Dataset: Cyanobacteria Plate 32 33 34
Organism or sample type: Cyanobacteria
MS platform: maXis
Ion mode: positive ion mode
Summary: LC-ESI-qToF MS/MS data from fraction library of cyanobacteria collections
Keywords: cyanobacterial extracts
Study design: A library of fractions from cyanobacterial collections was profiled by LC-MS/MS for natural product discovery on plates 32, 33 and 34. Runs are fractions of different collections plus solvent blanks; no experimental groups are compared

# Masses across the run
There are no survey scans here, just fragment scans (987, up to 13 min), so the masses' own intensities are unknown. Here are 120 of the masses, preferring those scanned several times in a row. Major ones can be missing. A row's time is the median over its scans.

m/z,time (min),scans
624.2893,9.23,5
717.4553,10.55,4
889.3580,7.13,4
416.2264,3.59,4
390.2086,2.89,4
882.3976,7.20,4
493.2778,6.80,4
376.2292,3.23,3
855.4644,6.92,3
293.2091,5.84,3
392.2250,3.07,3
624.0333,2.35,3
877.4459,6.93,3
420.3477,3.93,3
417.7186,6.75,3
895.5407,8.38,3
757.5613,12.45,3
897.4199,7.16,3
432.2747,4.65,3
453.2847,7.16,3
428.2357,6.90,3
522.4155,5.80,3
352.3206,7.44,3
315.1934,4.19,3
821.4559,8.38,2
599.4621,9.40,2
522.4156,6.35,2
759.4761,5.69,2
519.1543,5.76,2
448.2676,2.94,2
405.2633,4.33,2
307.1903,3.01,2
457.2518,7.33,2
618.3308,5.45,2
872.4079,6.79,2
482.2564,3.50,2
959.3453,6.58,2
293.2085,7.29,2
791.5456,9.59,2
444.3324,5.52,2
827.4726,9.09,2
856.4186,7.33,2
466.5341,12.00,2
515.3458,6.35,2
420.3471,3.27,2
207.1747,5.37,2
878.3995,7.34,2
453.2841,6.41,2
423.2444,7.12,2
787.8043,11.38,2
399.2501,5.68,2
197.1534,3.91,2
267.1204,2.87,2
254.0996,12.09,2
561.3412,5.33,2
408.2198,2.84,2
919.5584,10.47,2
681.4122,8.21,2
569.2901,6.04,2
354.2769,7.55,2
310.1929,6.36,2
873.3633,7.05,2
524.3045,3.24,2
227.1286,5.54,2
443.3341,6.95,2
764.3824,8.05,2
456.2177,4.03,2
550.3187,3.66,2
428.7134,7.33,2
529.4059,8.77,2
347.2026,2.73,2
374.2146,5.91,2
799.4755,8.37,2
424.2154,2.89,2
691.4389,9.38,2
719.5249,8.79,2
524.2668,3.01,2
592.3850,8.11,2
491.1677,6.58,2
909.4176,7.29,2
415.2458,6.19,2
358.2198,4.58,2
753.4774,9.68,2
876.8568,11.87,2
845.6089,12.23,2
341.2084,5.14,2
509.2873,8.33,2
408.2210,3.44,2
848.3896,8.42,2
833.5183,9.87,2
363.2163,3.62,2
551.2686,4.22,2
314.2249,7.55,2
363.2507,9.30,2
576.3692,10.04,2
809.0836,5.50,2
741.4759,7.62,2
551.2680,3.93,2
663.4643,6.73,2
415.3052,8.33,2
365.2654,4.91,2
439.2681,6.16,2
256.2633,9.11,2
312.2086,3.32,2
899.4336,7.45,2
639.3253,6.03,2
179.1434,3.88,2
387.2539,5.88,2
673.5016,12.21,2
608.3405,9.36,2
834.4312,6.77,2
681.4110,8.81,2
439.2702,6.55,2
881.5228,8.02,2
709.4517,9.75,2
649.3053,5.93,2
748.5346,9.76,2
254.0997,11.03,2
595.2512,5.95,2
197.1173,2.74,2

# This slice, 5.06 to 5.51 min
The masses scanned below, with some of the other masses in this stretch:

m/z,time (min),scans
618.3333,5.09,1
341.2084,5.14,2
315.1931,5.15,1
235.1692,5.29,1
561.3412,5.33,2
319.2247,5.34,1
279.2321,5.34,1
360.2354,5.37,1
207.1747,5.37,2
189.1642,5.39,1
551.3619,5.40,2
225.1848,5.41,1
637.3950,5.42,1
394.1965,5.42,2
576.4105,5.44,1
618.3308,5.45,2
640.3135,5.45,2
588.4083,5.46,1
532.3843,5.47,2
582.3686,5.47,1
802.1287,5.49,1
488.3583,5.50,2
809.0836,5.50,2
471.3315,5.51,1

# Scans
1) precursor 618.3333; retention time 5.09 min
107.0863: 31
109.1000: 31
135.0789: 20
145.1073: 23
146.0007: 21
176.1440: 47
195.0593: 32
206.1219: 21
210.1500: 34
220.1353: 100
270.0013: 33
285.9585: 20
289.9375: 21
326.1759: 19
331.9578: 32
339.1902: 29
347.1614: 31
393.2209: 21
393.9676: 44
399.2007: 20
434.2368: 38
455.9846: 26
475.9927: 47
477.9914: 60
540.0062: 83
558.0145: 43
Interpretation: Fragments with one fitting formula: 145.1073 C5H13N4O+, 107.0863 C8H11+.

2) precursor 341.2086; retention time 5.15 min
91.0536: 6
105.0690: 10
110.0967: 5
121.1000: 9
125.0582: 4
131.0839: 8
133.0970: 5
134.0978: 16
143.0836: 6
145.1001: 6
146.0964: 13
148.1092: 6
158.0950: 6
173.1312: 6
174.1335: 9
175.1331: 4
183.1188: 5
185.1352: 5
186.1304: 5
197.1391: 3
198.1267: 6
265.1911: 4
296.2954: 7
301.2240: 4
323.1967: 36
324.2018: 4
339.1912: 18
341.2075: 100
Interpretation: Best ion formula, uncertain: C20H30NaO3+. This scan alone may not settle the call.

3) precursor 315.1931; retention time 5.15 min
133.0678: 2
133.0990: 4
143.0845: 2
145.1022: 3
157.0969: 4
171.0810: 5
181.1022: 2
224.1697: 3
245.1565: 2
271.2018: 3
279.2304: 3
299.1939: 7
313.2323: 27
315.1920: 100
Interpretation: Best ion formula, uncertain: C18H28NaO3+. This scan alone may not settle the call.

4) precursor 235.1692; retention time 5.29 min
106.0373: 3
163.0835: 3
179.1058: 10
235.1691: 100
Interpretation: C15H23O2+; most likely C15H22O2 as [M+H]+. No structure assigned.
Assigned peaks: 235.1691: C15H23O2+ (precursor); 179.1058: C11H15O2+ loss of C4H8

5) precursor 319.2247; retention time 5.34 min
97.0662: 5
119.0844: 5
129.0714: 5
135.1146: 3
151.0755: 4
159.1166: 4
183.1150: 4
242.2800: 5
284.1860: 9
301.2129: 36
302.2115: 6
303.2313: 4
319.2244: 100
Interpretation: Best ion formula, uncertain: C18H32NaO3+.
Assigned peaks: 319.2244: C18H32NaO3+ (precursor); 301.2129: C18H30NaO2+ loss of H2O; 159.1166: C12H15+; 151.0755: C9H11O2+; 119.0844: C9H11+

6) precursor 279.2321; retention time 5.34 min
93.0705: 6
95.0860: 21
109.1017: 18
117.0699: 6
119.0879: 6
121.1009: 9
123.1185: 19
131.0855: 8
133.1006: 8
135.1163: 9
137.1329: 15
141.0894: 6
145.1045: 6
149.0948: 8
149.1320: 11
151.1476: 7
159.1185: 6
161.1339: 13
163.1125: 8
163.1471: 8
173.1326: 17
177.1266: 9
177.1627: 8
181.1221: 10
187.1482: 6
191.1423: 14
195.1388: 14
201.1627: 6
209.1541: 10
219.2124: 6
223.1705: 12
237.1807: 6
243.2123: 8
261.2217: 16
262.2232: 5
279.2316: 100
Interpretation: Ion formula C18H31O2+; adduct and structure open. Likely class: Fatty Acyls.
Assigned peaks: 279.2316: C18H31O2+ (precursor); 261.2217: C18H29O+ loss of H2O; 223.1705: C14H23O2+ loss of C4H8; 209.1541: C13H21O2+ loss of C5H10; 201.1627: C15H21+; 195.1388: C12H19O2+ loss of C6H12; 191.1423: C13H19O+ loss of C5H12O; 181.1221: C11H17O2+ loss of C7H14; 177.1627: C13H21+; 177.1266: C12H17O+; 163.1471: C12H19+; 163.1125: C11H15O+; 151.1476: C11H19+; 149.1320: C11H17+; 137.1329: C10H17+; 135.1163: C10H15+; 133.1006: C10H13+; 131.0855: C10H11+; 121.1009: C9H13+; 117.0699: C9H9+; 109.1017: C8H13+; 95.0860: C7H11+; 93.0705: C7H9+

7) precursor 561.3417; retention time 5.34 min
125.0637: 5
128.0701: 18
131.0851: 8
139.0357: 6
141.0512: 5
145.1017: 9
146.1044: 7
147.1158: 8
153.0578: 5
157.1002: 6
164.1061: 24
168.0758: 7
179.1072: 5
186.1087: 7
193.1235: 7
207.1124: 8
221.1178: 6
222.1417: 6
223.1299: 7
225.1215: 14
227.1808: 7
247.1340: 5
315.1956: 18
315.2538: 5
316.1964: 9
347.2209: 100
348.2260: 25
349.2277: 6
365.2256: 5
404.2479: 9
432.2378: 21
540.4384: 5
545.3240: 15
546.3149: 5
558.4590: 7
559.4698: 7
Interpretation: Fragments with one fitting formula: 145.1017 C11H13+, 131.0851 C10H11+.

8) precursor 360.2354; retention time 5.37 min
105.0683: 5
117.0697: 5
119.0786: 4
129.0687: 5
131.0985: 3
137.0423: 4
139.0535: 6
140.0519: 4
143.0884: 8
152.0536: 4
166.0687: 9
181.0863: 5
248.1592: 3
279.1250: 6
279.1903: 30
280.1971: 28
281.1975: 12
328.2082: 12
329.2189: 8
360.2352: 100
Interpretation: Best ion formula, uncertain: C22H34NOS+.

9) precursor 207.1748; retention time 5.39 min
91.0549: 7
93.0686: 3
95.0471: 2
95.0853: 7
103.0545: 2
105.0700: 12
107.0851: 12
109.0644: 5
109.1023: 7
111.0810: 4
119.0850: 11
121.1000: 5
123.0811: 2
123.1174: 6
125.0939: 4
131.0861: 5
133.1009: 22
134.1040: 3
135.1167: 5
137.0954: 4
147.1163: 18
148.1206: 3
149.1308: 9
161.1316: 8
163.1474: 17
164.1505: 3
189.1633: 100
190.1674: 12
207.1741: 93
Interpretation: Ion formula C14H23O+; adduct and structure open.
Assigned peaks: 207.1741: C14H23O+ (precursor); 189.1633: C14H21+ loss of H2O; 163.1474: C12H19+ loss of C2H4O; 161.1316: C12H17+ loss of C2H6O; 147.1163: C11H15+ loss of C3H8O; 137.0954: C9H13O+ loss of C5H10; 135.1167: C10H15+ loss of C4H8O; 133.1009: C10H13+ loss of C4H10O; 123.1174: C9H15+ loss of C5H8O; 121.1000: C9H13+ loss of C5H10O; 119.0850: C9H11+ loss of C5H12O; 109.0644: C7H9O+ loss of C7H14; 107.0851: C8H11+; 105.0700: C8H9+; 95.0853: C7H11+; 91.0549: C7H7+

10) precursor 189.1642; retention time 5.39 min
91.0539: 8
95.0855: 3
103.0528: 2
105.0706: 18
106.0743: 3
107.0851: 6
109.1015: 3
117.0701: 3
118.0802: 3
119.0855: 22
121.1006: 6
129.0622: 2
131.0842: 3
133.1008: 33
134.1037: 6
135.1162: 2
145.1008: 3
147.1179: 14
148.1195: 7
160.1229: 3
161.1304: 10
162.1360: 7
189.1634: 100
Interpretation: Ion formula C14H21+; adduct and structure open. May be an in-source fragment.
Assigned peaks: 189.1634: C14H21+ (precursor); 145.1008: C11H13+ loss of C3H8; 135.1162: C10H15+ loss of C4H6; 133.1008: C10H13+ loss of C4H8; 121.1006: C9H13+ loss of C5H8; 119.0855: C9H11+ loss of C5H10; 117.0701: C9H9+ loss of C5H12; 109.1015: C8H13+ loss of C6H8; 107.0851: C8H11+ loss of C6H10; 105.0706: C8H9+ loss of C6H12; 95.0855: C7H11+ loss of C7H10; 91.0539: C7H7+ loss of C7H14

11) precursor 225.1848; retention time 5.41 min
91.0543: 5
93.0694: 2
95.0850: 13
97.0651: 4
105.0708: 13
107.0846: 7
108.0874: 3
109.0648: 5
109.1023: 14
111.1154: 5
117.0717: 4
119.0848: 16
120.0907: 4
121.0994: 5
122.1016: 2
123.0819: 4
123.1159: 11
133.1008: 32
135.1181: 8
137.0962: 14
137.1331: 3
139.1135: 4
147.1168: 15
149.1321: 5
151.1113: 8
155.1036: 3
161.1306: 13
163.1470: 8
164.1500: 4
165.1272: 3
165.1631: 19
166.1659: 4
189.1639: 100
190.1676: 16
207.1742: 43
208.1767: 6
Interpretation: C14H25O2+; most likely C14H24O2 as [M+H]+. No structure assigned.
Assigned peaks: 207.1742: C14H23O+ loss of H2O; 189.1639: C14H21+ loss of 2 H2O; 165.1631: C12H21+ loss of C2H4O2; 163.1470: C12H19+ loss of C2H6O2; 151.1113: C10H15O+ loss of C4H10O; 149.1321: C11H17+ loss of C3H8O2; 147.1168: C11H15+; 137.0962: C9H13O+ loss of C5H12O; 123.1159: C9H15+; 119.0848: C9H11+; 109.0648: C7H9O+; 107.0846: C8H11+; 105.0708: C8H9+; 95.0850: C7H11+; 91.0543: C7H7+

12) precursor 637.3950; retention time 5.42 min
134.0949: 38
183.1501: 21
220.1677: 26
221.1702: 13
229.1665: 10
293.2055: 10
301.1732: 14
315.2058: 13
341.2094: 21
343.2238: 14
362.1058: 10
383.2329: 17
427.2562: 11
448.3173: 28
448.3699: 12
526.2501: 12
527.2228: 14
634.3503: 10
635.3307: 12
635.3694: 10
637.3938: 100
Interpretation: Best ion formula, uncertain: C36H53N4O6+. Another ion of the same compound would help confirm this.
Assigned peaks: 637.3938: C36H53N4O6+ (precursor); 448.3699: C30H46N3+; 448.3173: C25H42N3O4+; 383.2329: C23H31N2O3+; 343.2238: C17H31N2O5+; 315.2058: C19H27N2O2+; 293.2055: C13H29N2O5+; 229.1665: C10H21N4O2+; 183.1501: C10H19N2O+

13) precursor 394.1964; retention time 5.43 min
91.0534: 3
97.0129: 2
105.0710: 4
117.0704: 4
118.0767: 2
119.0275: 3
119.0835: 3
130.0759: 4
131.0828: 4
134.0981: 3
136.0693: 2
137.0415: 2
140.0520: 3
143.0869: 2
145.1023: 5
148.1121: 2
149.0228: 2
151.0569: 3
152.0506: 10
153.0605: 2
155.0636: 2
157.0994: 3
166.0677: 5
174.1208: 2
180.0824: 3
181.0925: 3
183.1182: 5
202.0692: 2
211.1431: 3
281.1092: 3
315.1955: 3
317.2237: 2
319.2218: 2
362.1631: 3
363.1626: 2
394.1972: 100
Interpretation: Fragments with one fitting formula: 148.1121 C10H14N+, 117.0704 C9H9+.

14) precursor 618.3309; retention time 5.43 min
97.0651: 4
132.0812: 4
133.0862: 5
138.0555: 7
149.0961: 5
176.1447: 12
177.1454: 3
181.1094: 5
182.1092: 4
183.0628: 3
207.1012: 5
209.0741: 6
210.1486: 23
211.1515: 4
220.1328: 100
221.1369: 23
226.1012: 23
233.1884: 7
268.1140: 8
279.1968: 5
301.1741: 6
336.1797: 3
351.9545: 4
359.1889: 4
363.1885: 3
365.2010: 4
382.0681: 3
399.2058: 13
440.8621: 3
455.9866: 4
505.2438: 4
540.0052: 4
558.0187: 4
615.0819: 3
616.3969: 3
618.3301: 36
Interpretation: Fragments with one fitting formula: 138.0555 C7H8NO2+, 133.0862 C6H13O3+.

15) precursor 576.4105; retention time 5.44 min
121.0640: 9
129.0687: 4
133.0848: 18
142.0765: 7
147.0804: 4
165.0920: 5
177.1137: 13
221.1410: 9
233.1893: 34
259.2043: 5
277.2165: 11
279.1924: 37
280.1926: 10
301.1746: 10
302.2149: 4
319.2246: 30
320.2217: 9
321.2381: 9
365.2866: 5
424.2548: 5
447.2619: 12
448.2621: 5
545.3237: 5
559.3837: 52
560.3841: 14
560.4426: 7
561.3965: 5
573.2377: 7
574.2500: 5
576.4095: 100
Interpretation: Ion formula C30H58NO9+; adduct and structure open. Likely class: Benzene and substituted derivatives. This scan alone may not settle the call.
Assigned peaks: 576.4095: C30H58NO9+ (precursor); 559.3837: C30H55O9+ loss of NH3; 424.2548: C19H38NO9+; 277.2165: C18H29O2+; 259.2043: C18H27O+; 233.1893: C16H25O+; 221.1410: C13H19NO2+•; 177.1137: C11H15NO+•; 165.0920: C10H13O2+; 147.0804: C10H11O+; 142.0765: C11H10+•; 133.0848: C6H13O3+; 129.0687: C10H9+; 121.0640: C8H9O+

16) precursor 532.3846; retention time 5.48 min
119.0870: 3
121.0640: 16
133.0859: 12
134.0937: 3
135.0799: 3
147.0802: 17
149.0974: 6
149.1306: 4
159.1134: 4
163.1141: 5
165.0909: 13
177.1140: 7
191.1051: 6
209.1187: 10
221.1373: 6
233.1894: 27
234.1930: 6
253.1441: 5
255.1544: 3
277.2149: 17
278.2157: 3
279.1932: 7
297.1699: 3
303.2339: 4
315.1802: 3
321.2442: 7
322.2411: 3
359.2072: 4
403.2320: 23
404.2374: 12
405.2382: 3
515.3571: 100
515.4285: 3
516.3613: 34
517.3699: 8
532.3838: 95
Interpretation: Likely CC(C)(C)CC(C)(C)c1ccc(OCCOCCOCCOCCOCCOCCOCCO)cc1 (C28H50O8, [M+NH4]+). Likely class: Benzene and substituted derivatives.
Ranked candidates for C28H50O8 [M+NH4]+: CC(C)(C)CC(C)(C)c1ccc(OCCOCCOCCOCCOCCOCCOCCO)cc1, p=0.75; CCCCCC(C)(C)c1ccc(OCCOCCOCCOCCOCCOCCOCCO)cc1, p=0.04; something else, p=0.21
Assigned peaks: 532.3838: C28H54NO8+ (precursor); 515.3571: C28H51O8+ loss of NH3; 403.2320: C20H35O8+; 277.2149: C18H29O2+; 253.1441: C14H21O4+; 233.1894: C16H25O+; 209.1187: C15H15N+•; 165.0909: C10H13O2+; 147.0802: C10H11O+; 121.0640: C8H9O+

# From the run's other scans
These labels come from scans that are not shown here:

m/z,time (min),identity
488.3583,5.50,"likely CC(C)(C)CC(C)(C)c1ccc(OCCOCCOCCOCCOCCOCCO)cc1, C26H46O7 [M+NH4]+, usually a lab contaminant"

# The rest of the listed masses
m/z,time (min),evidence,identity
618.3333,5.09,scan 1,unlabelled
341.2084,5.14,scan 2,tentatively C20H30NaO3+
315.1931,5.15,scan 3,tentatively C18H28NaO3+
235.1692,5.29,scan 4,probably C15H22O2 [M+H]+
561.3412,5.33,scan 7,unlabelled
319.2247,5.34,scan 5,tentatively C18H32NaO3+
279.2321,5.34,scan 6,C18H31O2+
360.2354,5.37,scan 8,tentatively C22H34NOS+
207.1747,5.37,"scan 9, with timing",probably [M+H-H2O]+ of the molecule that gives 225.1848 (C14H24O2)
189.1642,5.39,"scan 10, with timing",probably [M+H-2H2O]+ of the molecule that gives 225.1848 (C14H24O2)
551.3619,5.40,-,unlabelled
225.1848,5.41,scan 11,probably C14H24O2 [M+H]+
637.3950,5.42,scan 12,tentatively C36H53N4O6+
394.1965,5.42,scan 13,unlabelled
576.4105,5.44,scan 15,"probably C30H58NO9+, in a PEG-type series, so probably a contaminant"
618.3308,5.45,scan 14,unlabelled
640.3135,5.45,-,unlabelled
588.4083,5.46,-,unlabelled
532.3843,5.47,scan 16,"likely CC(C)(C)CC(C)(C)c1ccc(OCCOCCOCCOCCOCCOCCOCCO)cc1, C28H50O8 [M+NH4]+, usually a lab contaminant"
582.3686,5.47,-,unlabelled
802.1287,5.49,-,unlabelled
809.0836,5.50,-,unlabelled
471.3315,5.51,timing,"probably [M+H]+ of the molecule that gives 488.3583 (C26H46O7), usually a lab contaminant"

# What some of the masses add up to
- At 5.41 min, 3 masses probably come from one molecule, C14H24O2: 225.1848 [M+H]+, 207.1747 [M+H-H2O]+ and 189.1642 [M+H-2H2O]+.
- At 5.50 min, 2 masses probably come from one molecule, likely CC(C)(C)CC(C)(C)c1ccc(OCCOCCOCCOCCOCCOCCO)cc1 (C26H46O7), usually a lab contaminant: 488.3583 [M+NH4]+ and 471.3315 [M+H]+.